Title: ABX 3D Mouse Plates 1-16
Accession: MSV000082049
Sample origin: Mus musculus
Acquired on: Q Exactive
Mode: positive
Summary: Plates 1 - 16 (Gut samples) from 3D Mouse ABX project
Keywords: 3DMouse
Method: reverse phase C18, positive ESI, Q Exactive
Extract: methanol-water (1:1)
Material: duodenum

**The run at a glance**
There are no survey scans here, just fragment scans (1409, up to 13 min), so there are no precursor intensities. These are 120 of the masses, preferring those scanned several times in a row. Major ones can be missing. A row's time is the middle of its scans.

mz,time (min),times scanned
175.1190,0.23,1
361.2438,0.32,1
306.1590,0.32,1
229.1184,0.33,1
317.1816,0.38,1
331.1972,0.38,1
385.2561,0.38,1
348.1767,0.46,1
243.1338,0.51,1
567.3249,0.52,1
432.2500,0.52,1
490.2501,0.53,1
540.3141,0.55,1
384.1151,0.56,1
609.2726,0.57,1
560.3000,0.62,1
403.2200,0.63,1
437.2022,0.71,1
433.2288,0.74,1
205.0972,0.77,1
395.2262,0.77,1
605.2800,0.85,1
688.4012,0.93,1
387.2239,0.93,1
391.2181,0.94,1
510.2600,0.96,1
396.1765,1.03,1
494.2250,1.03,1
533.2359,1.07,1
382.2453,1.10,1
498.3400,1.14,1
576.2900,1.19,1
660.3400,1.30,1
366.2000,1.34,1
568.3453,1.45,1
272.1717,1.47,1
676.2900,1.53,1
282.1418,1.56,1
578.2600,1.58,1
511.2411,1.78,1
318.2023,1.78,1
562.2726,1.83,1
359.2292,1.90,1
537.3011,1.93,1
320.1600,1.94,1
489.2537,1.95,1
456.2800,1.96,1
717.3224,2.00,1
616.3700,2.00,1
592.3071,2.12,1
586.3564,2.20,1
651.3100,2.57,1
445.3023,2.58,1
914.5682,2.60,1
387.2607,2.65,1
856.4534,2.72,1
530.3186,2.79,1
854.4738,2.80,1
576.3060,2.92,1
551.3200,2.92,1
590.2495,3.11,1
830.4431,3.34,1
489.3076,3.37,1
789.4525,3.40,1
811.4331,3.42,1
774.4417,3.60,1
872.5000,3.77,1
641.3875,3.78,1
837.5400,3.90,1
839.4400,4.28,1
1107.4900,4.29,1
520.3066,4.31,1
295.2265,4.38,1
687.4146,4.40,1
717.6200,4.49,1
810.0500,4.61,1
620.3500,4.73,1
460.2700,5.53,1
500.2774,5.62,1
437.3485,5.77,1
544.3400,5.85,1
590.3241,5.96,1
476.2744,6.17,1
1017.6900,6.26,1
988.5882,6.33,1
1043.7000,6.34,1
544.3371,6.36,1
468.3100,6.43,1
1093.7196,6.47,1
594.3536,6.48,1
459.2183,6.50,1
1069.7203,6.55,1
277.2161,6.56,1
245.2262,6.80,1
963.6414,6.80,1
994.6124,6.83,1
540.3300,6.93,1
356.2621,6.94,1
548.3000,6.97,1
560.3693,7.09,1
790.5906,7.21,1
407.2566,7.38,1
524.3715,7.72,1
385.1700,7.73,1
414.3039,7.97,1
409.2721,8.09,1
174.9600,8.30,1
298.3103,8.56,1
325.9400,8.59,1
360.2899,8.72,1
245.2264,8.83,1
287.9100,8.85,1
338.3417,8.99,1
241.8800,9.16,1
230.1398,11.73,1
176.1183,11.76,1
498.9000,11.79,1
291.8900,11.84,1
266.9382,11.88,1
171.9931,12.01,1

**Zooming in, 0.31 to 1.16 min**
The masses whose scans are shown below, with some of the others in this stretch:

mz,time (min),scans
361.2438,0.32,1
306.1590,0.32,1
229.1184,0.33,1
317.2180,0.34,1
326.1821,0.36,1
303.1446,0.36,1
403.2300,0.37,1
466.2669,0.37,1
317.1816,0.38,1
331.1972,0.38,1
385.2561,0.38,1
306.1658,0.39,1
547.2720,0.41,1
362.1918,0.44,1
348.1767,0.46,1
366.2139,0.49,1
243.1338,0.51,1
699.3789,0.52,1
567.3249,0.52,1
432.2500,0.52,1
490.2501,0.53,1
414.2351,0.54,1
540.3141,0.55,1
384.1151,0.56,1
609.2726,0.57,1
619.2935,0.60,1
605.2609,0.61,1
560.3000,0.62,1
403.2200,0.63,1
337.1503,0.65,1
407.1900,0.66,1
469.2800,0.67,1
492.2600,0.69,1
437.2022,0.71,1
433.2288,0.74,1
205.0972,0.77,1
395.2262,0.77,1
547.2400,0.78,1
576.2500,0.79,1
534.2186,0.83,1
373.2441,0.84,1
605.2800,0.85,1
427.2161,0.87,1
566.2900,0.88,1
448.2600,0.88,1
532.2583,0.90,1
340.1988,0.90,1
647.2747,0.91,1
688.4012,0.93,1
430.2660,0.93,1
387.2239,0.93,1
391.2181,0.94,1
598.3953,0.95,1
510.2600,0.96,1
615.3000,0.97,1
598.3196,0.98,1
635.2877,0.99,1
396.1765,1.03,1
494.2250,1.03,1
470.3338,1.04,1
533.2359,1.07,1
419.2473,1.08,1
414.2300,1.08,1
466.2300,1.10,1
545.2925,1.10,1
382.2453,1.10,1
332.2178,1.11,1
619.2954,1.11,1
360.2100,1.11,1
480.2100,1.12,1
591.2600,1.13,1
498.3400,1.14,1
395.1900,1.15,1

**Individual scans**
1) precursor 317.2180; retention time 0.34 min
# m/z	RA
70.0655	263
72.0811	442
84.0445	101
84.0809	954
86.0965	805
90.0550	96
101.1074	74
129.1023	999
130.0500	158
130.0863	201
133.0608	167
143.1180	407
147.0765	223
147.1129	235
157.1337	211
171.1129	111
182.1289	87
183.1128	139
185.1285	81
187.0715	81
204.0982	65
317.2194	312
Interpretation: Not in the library, but it fragments like Lysyl-Isoleucine (CCC(C)C(NC(=O)C(N)CCCCN)C(=O)O) offset by +57.0215 = +C2H3NO. (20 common, 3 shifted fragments) Likely C14H28N4O4, observed as [M+H]+. The scaffold is a hypothesis.
Peak formulas, by exact mass:
70.0655 C4H8N+
72.0811 C4H10N+
84.0445 C4H6NO+
84.0809 C5H10N+
86.0965 C5H12N+
101.1074 C5H13N2+
130.0500 C5H8NO3+
130.0863 C6H12NO2+
143.1180 C7H15N2O+
147.0765 C5H11N2O3+
147.1129 C6H15N2O2+
171.1129 C8H15N2O2+
187.0715 C7H11N2O4+
204.0982 C7H14N3O4+
317.2194 C14H29N4O4+ precursor

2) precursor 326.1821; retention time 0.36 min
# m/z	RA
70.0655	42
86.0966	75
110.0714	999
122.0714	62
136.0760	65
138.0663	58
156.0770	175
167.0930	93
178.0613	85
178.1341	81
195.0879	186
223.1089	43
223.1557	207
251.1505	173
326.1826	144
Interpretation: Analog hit: Histidinyl-Isoleucine | CCC(C)C(NC(=O)C(N)Cc1cnc[nH]1)C(=O)O | [M+H]+ | delta +57.0215 | +C2H3NO. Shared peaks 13, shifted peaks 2. So [M+H]+ of C14H23N5O4. Probably a glycine residue added; the site is not known. The link is tentative.
Peak formulas, by exact mass:
70.0655 C4H8N+
86.0966 C5H12N+
110.0714 C5H8N3+
136.0760 C8H10NO+
138.0663 C6H8N3O+
156.0770 C6H10N3O2+
167.0930 C7H11N4O+
178.1341 C10H16N3+
195.0879 C8H11N4O2+
223.1557 C11H19N4O+
251.1505 C12H19N4O2+ (loss of C2H5NO2)
326.1826 C14H24N5O4+ precursor

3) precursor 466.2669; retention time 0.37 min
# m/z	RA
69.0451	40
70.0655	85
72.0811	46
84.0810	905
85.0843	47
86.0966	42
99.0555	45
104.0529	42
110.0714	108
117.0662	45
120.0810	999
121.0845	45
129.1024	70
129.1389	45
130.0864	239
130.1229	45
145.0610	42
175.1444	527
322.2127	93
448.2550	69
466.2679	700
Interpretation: C22H36N5O6+; most likely C22H35N5O6 as [M+H]+. No structure assigned.
Chance of each structure for C22H35N5O6 [M+H]+:
CN(C)CCCCC(NC(=O)C(Cc1ccccc1)NC(=O)C(CO)NC(=O)CN)C(=O)O (in silico) 0.22
something else 0.78
Peak formulas, by exact mass:
69.0451 C3H5N2+
70.0655 C4H8N+
72.0811 C4H10N+
84.0810 C5H10N+
86.0966 C5H12N+
99.0555 C4H7N2O+
110.0714 C5H8N3+
117.0662 C4H9N2O2+
120.0810 C8H10N+
129.1389 C7H17N2+
130.0864 C6H12NO2+
130.1229 C7H16NO+
145.0610 C5H9N2O3+
175.1444 C8H19N2O2+
322.2127 C17H28N3O3+
448.2550 C22H34N5O5+ (loss of H2O)
466.2679 C22H36N5O6+ precursor

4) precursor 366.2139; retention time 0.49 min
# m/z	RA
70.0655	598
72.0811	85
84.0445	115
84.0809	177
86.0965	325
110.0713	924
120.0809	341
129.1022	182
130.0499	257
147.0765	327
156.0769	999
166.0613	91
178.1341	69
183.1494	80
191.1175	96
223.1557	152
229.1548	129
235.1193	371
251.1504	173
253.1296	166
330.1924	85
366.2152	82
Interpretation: C17H28N5O4+; most likely C17H27N5O4 as [M+H]+. No structure assigned.
Chance of each structure for C17H27N5O4 [M+H]+:
CC(C)CC(N)C(=O)N1CCCC1C(=O)NC(Cc1cnc[nH]1)C(=O)O 0.49
CCC(C)C(N)C(=O)N1CCCC1C(=O)NC(Cc1cnc[nH]1)C(=O)O 0.06
something else 0.45
Peak formulas, by exact mass:
70.0655 C4H8N+
72.0811 C4H10N+
84.0445 C4H6NO+
84.0809 C5H10N+
86.0965 C5H12N+
110.0713 C5H8N3+
120.0809 C8H10N+
130.0499 C5H8NO3+
147.0765 C5H11N2O3+
156.0769 C6H10N3O2+
166.0613 C7H8N3O2+
178.1341 C10H16N3+
183.1494 C10H19N2O+
191.1175 C11H15N2O+
223.1557 C11H19N4O+
229.1548 C11H21N2O3+
235.1193 C11H15N4O2+
251.1504 C12H19N4O2+
253.1296 C11H17N4O3+
330.1924 C17H24N5O2+ (loss of 2 H2O)
366.2152 C17H28N5O4+ precursor

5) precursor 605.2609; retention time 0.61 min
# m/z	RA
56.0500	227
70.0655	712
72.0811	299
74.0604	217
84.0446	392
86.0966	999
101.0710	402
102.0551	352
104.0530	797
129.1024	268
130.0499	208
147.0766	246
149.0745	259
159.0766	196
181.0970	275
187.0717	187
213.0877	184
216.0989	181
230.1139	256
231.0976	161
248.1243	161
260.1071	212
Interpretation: By mass alone: 159.0766 C6H11N2O3+, 147.0766 C5H11N2O3+, 130.0499 C5H8NO3+, 102.0551 C4H8NO2+, 101.0710 C4H9N2O+, 86.0966 C5H12N+, 84.0446 C4H6NO+, 74.0604 C3H8NO+, 72.0811 C4H10N+, 70.0655 C4H8N+, 56.0500 C3H6N+. No formula scored well. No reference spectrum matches.

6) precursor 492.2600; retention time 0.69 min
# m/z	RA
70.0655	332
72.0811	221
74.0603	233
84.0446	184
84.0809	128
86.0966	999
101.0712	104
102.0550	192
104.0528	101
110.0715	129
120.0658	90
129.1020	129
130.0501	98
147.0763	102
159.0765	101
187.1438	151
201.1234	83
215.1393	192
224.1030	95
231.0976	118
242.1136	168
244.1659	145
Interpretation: By mass alone: 159.0765 C6H11N2O3+, 147.0763 C5H11N2O3+, 130.0501 C5H8NO3+, 120.0658 C4H10NO3+, 110.0715 C5H8N3+, 102.0550 C4H8NO2+, 101.0712 C4H9N2O+, 86.0966 C5H12N+, 84.0809 C5H10N+, 84.0446 C4H6NO+, 74.0603 C3H8NO+, 72.0811 C4H10N+, 70.0655 C4H8N+. No formula scored well. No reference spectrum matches.

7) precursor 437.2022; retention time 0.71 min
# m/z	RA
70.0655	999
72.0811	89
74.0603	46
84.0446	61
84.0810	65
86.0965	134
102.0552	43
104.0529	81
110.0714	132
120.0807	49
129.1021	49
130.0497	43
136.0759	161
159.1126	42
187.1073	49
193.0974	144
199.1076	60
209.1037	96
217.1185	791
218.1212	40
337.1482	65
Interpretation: C20H29N4O7+; most likely C20H28N4O7 as [M+H]+. No structure assigned. Likely class: Polypeptides.
Chance of each structure for C20H28N4O7 [M+H]+:
CC(O)C(NC(=O)C1CCCN1C(=O)C(Cc1ccc(O)cc1)NC(=O)CN)C(=O)O (in silico) 0.19
something else 0.81
Peak formulas, by exact mass:
70.0655 C4H8N+
72.0811 C4H10N+
74.0603 C3H8NO+
84.0446 C4H6NO+
84.0810 C5H10N+
86.0965 C5H12N+
102.0552 C4H8NO2+
110.0714 C5H8N3+
120.0807 C8H10N+
130.0497 C5H8NO3+
136.0759 C8H10NO+
159.1126 C7H15N2O2+
187.1073 C8H15N2O3+
193.0974 C10H13N2O2+
199.1076 C9H15N2O3+
209.1037 C9H13N4O2+
217.1185 C9H17N2O4+

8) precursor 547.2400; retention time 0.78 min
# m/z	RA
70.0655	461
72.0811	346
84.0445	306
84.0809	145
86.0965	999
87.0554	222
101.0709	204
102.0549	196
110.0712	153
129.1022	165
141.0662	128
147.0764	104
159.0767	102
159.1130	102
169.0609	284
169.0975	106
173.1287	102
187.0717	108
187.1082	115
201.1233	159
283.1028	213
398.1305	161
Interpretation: C32H33F2N2O4+ fits the precursor's mass; [M+H]+ of C32H32F2N2O4. Structure not assigned.
Peak formulas, by exact mass:
70.0655 C4H8N+
72.0811 C4H10N+
84.0445 C4H6NO+
84.0809 C5H10N+
86.0965 C5H12N+
87.0554 C3H7N2O+
101.0709 C4H9N2O+
102.0549 C4H8NO2+
147.0764 C5H11N2O3+
159.0767 C6H11N2O3+
159.1130 C7H15N2O2+
169.0609 C7H9N2O3+
173.1287 C8H17N2O2+
187.0717 C7H11N2O4+
187.1082 C8H15N2O3+
201.1233 C9H17N2O3+
283.1028 C14H15F2NO3+•
398.1305 C26H19FO3+•

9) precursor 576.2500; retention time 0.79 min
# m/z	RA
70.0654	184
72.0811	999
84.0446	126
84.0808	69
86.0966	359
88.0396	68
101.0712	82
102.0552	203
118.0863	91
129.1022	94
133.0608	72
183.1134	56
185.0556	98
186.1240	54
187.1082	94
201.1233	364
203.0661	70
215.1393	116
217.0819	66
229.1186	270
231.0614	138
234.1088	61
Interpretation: By mass alone: 118.0863 C5H12NO2+, 102.0552 C4H8NO2+, 101.0712 C4H9N2O+, 88.0396 C3H6NO2+, 86.0966 C5H12N+, 84.0808 C5H10N+, 84.0446 C4H6NO+, 72.0811 C4H10N+, 70.0654 C4H8N+. No formula scored well. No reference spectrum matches.

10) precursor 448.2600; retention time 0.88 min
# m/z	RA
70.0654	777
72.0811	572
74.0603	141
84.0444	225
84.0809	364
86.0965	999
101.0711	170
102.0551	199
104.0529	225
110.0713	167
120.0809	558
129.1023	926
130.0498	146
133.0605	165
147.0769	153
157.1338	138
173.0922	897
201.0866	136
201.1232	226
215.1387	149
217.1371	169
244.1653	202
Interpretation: By mass alone: 173.0922 C7H13N2O3+, 157.1338 C8H17N2O+, 147.0769 C5H11N2O3+, 130.0498 C5H8NO3+, 120.0809 C8H10N+, 110.0713 C5H8N3+, 102.0551 C4H8NO2+, 101.0711 C4H9N2O+, 86.0965 C5H12N+, 84.0809 C5H10N+, 84.0444 C4H6NO+, 74.0603 C3H8NO+, 72.0811 C4H10N+, 70.0654 C4H8N+. Tentative formulas, best first: C27H34N3O3+, score 0.32. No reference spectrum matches.

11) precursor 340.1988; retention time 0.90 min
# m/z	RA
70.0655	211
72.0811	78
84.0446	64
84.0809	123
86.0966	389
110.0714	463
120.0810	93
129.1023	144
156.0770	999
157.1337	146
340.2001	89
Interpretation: Tentatively CCC(C)C(NC(=O)C(C)N)C(=O)NC(Cc1cnc[nH]1)C(=O)O or a related isomer (C15H25N5O4, [M+H]+). Likely class: Polypeptides.
Chance of each structure for C15H25N5O4 [M+H]+:
CCC(C)C(NC(=O)C(C)N)C(=O)NC(Cc1cnc[nH]1)C(=O)O 0.26
CC(C)CC(NC(=O)C(C)N)C(=O)NC(Cc1cnc[nH]1)C(=O)O 0.05
something else 0.69
Peak formulas, by exact mass:
70.0655 C4H8N+
72.0811 C4H10N+
84.0446 C4H6NO+
84.0809 C5H10N+
86.0966 C5H12N+
110.0714 C5H8N3+
120.0810 C8H10N+
156.0770 C6H10N3O2+
157.1337 C8H17N2O+
340.2001 C15H26N5O4+ precursor

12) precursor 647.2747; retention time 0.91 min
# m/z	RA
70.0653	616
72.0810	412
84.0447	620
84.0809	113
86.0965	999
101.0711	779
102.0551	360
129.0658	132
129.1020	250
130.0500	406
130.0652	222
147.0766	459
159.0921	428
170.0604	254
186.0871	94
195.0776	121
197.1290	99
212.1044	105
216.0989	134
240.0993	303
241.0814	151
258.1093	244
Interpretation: C28H39N8O10+; most likely C28H38N8O10 as [M+H]+. No structure assigned. Likely class: Polypeptides.
Peak formulas, by exact mass:
70.0653 C4H8N+
72.0810 C4H10N+
84.0447 C4H6NO+
84.0809 C5H10N+
86.0965 C5H12N+
101.0711 C4H9N2O+
102.0551 C4H8NO2+
129.0658 C5H9N2O2+
130.0500 C5H8NO3+
130.0652 C9H8N+
147.0766 C5H11N2O3+
159.0921 C10H11N2+
170.0604 C11H8NO+
186.0871 C7H12N3O3+
197.1290 C10H17N2O2+
212.1044 C11H16O4+•
240.0993 C11H10N7+
241.0814 C10H13N2O5+

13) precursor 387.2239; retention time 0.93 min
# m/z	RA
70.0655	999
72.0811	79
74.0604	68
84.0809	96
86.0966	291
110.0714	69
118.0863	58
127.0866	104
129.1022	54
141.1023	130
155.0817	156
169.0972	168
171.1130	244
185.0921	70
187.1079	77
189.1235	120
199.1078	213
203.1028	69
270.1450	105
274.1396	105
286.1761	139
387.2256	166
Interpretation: C17H31N4O6+; most likely C17H30N4O6 as [M+H]+. No structure assigned. Likely class: Polypeptides.
Peak formulas, by exact mass:
70.0655 C4H8N+
72.0811 C4H10N+
74.0604 C3H8NO+
84.0809 C5H10N+
86.0966 C5H12N+
110.0714 C5H8N3+
118.0863 C5H12NO2+
127.0866 C6H11N2O+
141.1023 C7H13N2O+
155.0817 C7H11N2O2+
169.0972 C8H13N2O2+
171.1130 C8H15N2O2+
185.0921 C8H13N2O3+
187.1079 C8H15N2O3+
189.1235 C8H17N2O3+
199.1078 C9H15N2O3+
203.1028 C8H15N2O4+
270.1450 C12H20N3O4+
274.1396 C11H20N3O5+
286.1761 C13H24N3O4+
387.2256 C17H31N4O6+ precursor

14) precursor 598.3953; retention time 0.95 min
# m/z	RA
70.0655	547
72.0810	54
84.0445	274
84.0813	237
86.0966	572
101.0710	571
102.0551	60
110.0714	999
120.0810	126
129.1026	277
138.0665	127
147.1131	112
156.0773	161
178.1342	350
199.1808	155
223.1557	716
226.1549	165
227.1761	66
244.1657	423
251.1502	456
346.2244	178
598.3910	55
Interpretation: By mass alone: 147.1131 C6H15N2O2+, 138.0665 C6H8N3O+, 120.0810 C8H10N+, 110.0714 C5H8N3+, 102.0551 C4H8NO2+, 101.0710 C4H9N2O+, 86.0966 C5H12N+, 84.0813 C5H10N+, 84.0445 C4H6NO+, 72.0810 C4H10N+, 70.0655 C4H8N+. No formula scored well. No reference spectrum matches.

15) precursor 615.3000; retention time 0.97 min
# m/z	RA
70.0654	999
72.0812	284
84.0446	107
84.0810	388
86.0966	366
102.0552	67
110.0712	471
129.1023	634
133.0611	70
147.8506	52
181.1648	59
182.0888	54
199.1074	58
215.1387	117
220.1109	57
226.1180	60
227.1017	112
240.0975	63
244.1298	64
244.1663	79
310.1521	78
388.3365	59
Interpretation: By mass alone: 110.0712 C5H8N3+, 102.0552 C4H8NO2+, 86.0966 C5H12N+, 84.0810 C5H10N+, 84.0446 C4H6NO+, 72.0812 C4H10N+, 70.0654 C4H8N+. No formula scored well. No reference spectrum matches.

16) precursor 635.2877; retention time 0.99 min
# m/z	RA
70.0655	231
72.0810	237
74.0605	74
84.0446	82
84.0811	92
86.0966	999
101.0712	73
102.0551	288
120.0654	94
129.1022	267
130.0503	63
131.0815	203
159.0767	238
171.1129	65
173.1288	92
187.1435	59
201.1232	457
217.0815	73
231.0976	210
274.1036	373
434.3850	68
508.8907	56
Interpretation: C25H43N6O13+; most likely C25H42N6O13 as [M+H]+. No structure assigned. This scan alone may not settle the call.
Peak formulas, by exact mass:
70.0655 C4H8N+
72.0810 C4H10N+
74.0605 C3H8NO+
84.0446 C4H6NO+
84.0811 C5H10N+
86.0966 C5H12N+
101.0712 C4H9N2O+
102.0551 C4H8NO2+
120.0654 C4H10NO3+
130.0503 C5H8NO3+
131.0815 C5H11N2O2+
159.0767 C6H11N2O3+
171.1129 C8H15N2O2+
173.1288 C8H17N2O2+
187.1435 C9H19N2O2+
201.1232 C9H17N2O3+
217.0815 C8H13N2O5+
231.0976 C9H15N2O5+
274.1036 C10H16N3O6+

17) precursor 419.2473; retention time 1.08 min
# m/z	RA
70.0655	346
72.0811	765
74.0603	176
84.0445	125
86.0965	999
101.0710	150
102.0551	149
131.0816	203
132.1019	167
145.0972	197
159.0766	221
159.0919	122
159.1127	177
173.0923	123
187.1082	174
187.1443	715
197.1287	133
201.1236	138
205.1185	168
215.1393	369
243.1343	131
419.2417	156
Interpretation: Ion formula probably C18H35N4O7+.
Peak formulas, by exact mass:
70.0655 C4H8N+
72.0811 C4H10N+
74.0603 C3H8NO+
84.0445 C4H6NO+
86.0965 C5H12N+
101.0710 C4H9N2O+
102.0551 C4H8NO2+
131.0816 C5H11N2O2+
132.1019 C6H14NO2+
145.0972 C6H13N2O2+
159.0766 C6H11N2O3+
159.0919 C10H11N2+
159.1127 C7H15N2O2+
173.0923 C7H13N2O3+
187.1082 C8H15N2O3+
187.1443 C9H19N2O2+
197.1287 C10H17N2O2+
201.1236 C9H17N2O3+
205.1185 C8H17N2O4+
215.1393 C10H19N2O3+
243.1343 C11H19N2O4+

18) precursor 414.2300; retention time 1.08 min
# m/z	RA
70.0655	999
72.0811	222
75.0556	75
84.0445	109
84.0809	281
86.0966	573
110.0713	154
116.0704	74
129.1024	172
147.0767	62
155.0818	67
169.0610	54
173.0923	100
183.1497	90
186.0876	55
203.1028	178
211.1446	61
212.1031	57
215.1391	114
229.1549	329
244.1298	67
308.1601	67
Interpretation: By mass alone: 173.0923 C7H13N2O3+, 169.0610 C7H9N2O3+, 155.0818 C7H11N2O2+, 147.0767 C5H11N2O3+, 116.0704 C5H10NO2+, 110.0713 C5H8N3+, 86.0966 C5H12N+, 84.0809 C5H10N+, 84.0445 C4H6NO+, 75.0556 C2H7N2O+, 72.0811 C4H10N+, 70.0655 C4H8N+. No formula scored well. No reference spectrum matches.

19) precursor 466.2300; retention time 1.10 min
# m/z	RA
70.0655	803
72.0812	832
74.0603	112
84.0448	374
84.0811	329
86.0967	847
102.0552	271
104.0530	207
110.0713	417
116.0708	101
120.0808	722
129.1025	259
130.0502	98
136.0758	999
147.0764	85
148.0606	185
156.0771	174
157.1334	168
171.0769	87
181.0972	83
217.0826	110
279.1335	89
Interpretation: By mass alone: 171.0769 C7H11N2O3+, 156.0771 C6H10N3O2+, 148.0606 C5H10NO4+, 147.0764 C5H11N2O3+, 136.0758 C8H10NO+, 130.0502 C5H8NO3+, 120.0808 C8H10N+, 116.0708 C5H10NO2+, 110.0713 C5H8N3+, 102.0552 C4H8NO2+, 86.0967 C5H12N+, 84.0811 C5H10N+, 84.0448 C4H6NO+, 74.0603 C3H8NO+, 72.0812 C4H10N+, 70.0655 C4H8N+. Tentative formulas, best first: C21H32N5O7+, score 0.26. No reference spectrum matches.

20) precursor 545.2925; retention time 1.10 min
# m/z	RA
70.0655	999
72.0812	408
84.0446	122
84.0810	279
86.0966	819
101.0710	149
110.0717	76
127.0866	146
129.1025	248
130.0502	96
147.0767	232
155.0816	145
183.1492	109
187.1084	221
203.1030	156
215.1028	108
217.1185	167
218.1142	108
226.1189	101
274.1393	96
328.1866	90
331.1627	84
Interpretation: C23H41N6O9+; most likely C23H40N6O9 as [M+H]+. No structure assigned. Likely class: Polypeptides. This scan alone may not settle the call.
Peak formulas, by exact mass:
70.0655 C4H8N+
72.0812 C4H10N+
84.0446 C4H6NO+
84.0810 C5H10N+
86.0966 C5H12N+
101.0710 C4H9N2O+
110.0717 C5H8N3+
127.0866 C6H11N2O+
130.0502 C5H8NO3+
147.0767 C5H11N2O3+
155.0816 C7H11N2O2+
183.1492 C10H19N2O+
187.1084 C8H15N2O3+
203.1030 C8H15N2O4+
215.1028 C9H15N2O4+
217.1185 C9H17N2O4+
218.1142 C8H16N3O4+
226.1189 C10H16N3O3+
274.1393 C11H20N3O5+
328.1866 C15H26N3O5+

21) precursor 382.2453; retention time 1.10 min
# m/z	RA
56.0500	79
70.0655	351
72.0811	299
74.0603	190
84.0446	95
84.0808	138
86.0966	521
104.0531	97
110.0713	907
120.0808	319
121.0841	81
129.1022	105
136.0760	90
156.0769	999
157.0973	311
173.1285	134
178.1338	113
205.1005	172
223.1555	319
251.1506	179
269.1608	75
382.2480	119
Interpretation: Tentatively CCC(C)C(NC(=O)C(N)Cc1cnc[nH]1)C(=O)NC(CC(C)C)C(=O)O or a related isomer (C18H31N5O4, [M+H]+). Likely class: Polypeptides.
Peak formulas, by exact mass:
56.0500 C3H6N+
70.0655 C4H8N+
72.0811 C4H10N+
74.0603 C3H8NO+
84.0446 C4H6NO+
84.0808 C5H10N+
86.0966 C5H12N+
110.0713 C5H8N3+
120.0808 C8H10N+
136.0760 C8H10NO+
156.0769 C6H10N3O2+
157.0973 C7H13N2O2+
173.1285 C8H17N2O2+
178.1338 C10H16N3+
223.1555 C11H19N4O+
251.1506 C12H19N4O2+
269.1608 C12H21N4O3+
382.2480 C18H32N5O4+ precursor

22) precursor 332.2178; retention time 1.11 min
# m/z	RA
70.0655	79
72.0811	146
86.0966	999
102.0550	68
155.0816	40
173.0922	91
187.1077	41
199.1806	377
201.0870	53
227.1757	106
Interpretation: C15H30N3O5+; most likely C15H29N3O5 as [M+H]+. No structure assigned. Likely class: Polypeptides.
Chance of each structure for C15H29N3O5 [M+H]+:
Ile-Ile-Ser, CCC(C)C(N)C(=O)NC(C(=O)NC(CO)C(=O)O)C(C)CC 0.09
Ile-Leu-Ser, CCC(C)C(N)C(=O)NC(CC(C)C)C(=O)NC(CO)C(=O)O 0.08
Leu-Ile-Ser, CCC(C)C(NC(=O)C(N)CC(C)C)C(=O)NC(CO)C(=O)O 0.07
Leu-Leu-Ser, CC(C)CC(N)C(=O)NC(CC(C)C)C(=O)NC(CO)C(=O)O 0.05
something else 0.71
Peak formulas, by exact mass:
70.0655 C4H8N+
72.0811 C4H10N+
86.0966 C5H12N+
102.0550 C4H8NO2+
155.0816 C7H11N2O2+
173.0922 C7H13N2O3+
187.1077 C8H15N2O3+
199.1806 C11H23N2O+
201.0870 C8H13N2O4+
227.1757 C12H23N2O2+

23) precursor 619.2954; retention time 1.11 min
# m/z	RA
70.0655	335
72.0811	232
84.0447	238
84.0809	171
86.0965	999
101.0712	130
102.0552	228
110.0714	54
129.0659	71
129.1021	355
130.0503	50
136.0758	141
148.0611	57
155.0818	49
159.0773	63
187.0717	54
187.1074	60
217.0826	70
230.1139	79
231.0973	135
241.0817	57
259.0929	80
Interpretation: By mass alone: 136.0758 C8H10NO+, 130.0503 C5H8NO3+, 129.0659 C5H9N2O2+, 110.0714 C5H8N3+, 102.0552 C4H8NO2+, 101.0712 C4H9N2O+, 86.0965 C5H12N+, 84.0809 C5H10N+, 84.0447 C4H6NO+, 72.0811 C4H10N+, 70.0655 C4H8N+. No formula scored well. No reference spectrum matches.

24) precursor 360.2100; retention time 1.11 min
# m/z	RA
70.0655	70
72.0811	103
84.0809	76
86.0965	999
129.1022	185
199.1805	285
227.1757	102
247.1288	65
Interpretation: By mass alone: 86.0965 C5H12N+, 84.0809 C5H10N+, 72.0811 C4H10N+, 70.0655 C4H8N+. Tentative formulas, best first: C20H30N3OS+, score 0.17. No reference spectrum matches.

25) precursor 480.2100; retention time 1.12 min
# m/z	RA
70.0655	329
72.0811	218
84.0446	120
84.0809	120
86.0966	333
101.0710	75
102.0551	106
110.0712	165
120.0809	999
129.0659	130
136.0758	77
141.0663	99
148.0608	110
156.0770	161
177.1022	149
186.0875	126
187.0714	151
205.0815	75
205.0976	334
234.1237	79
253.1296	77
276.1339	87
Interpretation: Ion formula probably C21H30N5O8+.
Peak formulas, by exact mass:
70.0655 C4H8N+
72.0811 C4H10N+
84.0446 C4H6NO+
84.0809 C5H10N+
86.0966 C5H12N+
101.0710 C4H9N2O+
102.0551 C4H8NO2+
110.0712 C5H8N3+
120.0809 C8H10N+
129.0659 C5H9N2O2+
136.0758 C8H10NO+
141.0663 C6H9N2O2+
148.0608 C5H10NO4+
156.0770 C6H10N3O2+
177.1022 C10H13N2O+
186.0875 C7H12N3O3+
187.0714 C7H11N2O4+
205.0815 C7H13N2O5+
205.0976 C11H13N2O2+
234.1237 C12H16N3O2+
253.1296 C11H17N4O3+
276.1339 C14H18N3O3+

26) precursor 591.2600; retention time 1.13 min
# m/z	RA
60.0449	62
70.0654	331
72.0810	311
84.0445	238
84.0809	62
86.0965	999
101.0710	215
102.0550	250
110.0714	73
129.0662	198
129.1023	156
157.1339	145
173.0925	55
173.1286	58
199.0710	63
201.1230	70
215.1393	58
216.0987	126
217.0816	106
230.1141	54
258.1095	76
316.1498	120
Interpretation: By mass alone: 173.1286 C8H17N2O2+, 173.0925 C7H13N2O3+, 157.1339 C8H17N2O+, 129.0662 C5H9N2O2+, 110.0714 C5H8N3+, 102.0550 C4H8NO2+, 101.0710 C4H9N2O+, 86.0965 C5H12N+, 84.0809 C5H10N+, 84.0445 C4H6NO+, 72.0810 C4H10N+, 70.0654 C4H8N+, 60.0449 C2H6NO+. No formula scored well. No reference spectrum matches.

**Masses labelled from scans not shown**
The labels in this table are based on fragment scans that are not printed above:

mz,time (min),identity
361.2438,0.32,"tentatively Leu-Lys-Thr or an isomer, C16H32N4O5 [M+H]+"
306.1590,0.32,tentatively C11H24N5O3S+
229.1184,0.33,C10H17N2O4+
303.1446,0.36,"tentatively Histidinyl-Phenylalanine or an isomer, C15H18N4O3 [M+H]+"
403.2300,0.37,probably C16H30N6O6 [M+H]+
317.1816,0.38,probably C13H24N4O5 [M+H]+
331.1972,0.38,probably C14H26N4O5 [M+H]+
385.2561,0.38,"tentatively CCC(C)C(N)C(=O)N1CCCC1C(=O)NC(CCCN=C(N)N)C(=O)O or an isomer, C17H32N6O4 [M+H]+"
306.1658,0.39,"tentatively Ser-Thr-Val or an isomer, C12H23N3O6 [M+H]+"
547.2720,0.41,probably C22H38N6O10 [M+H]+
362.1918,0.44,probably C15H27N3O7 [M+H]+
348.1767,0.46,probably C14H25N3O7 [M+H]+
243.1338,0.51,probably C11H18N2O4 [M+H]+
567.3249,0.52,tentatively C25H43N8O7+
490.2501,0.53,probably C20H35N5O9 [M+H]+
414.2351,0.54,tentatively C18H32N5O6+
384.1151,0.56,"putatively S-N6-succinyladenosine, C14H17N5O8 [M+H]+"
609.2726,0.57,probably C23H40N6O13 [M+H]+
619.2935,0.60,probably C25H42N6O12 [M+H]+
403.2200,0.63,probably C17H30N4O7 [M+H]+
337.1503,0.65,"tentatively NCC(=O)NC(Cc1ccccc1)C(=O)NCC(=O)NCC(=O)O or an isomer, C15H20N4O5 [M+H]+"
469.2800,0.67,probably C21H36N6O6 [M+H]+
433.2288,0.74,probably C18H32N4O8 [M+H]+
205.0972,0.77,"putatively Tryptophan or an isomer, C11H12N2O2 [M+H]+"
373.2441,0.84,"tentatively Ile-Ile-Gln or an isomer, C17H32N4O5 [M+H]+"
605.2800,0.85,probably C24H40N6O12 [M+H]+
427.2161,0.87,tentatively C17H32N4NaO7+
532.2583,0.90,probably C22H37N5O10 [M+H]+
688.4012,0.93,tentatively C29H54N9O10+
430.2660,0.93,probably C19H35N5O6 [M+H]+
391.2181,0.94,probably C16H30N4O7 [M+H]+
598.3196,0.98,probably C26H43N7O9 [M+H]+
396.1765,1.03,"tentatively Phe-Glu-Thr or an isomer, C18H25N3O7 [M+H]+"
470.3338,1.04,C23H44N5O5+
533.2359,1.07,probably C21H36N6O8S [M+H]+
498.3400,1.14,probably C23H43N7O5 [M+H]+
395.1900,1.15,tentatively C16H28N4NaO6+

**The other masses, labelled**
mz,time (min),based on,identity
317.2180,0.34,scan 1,probably C14H28N4O4 [M+H]+
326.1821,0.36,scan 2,probably C14H23N5O4 [M+H]+
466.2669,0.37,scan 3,probably C22H35N5O6 [M+H]+
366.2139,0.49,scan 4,probably C17H27N5O4 [M+H]+
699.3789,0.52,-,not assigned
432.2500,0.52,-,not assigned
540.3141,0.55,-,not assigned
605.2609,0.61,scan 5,not assigned
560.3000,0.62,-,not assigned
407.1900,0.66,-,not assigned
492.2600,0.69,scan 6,not assigned
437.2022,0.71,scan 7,probably C20H28N4O7 [M+H]+
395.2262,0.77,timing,probably [M+Na]+ of the molecule that gives 373.2441 (tentatively Ile-Ile-Gln or an isomer)
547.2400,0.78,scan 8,probably C32H32F2N2O4 [M+H]+
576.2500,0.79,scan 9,not assigned
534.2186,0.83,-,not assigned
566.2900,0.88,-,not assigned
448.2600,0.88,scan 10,not assigned
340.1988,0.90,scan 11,"tentatively CCC(C)C(NC(=O)C(C)N)C(=O)NC(Cc1cnc[nH]1)C(=O)O or an isomer, C15H25N5O4 [M+H]+"
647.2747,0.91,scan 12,probably C28H38N8O10 [M+H]+
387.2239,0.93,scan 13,probably C17H30N4O6 [M+H]+
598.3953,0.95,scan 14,not assigned
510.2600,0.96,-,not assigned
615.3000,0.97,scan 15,not assigned
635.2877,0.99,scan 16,probably C25H42N6O13 [M+H]+
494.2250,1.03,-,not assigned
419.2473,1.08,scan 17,tentatively C18H35N4O7+
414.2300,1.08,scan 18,not assigned
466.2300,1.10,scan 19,not assigned
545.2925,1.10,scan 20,probably C23H40N6O9 [M+H]+
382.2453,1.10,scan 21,"tentatively CCC(C)C(NC(=O)C(N)Cc1cnc[nH]1)C(=O)NC(CC(C)C)C(=O)O or an isomer, C18H31N5O4 [M+H]+"
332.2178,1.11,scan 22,probably C15H29N3O5 [M+H]+
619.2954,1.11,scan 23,not assigned
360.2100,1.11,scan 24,not assigned
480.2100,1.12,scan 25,tentatively C21H30N5O8+
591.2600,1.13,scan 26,not assigned

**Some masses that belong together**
- At 0.84 min, 2 masses probably come from one molecule, tentatively Ile-Ile-Gln or an isomer (C17H32N4O5): 373.2441 [M+H]+ and 395.2262 [M+Na]+.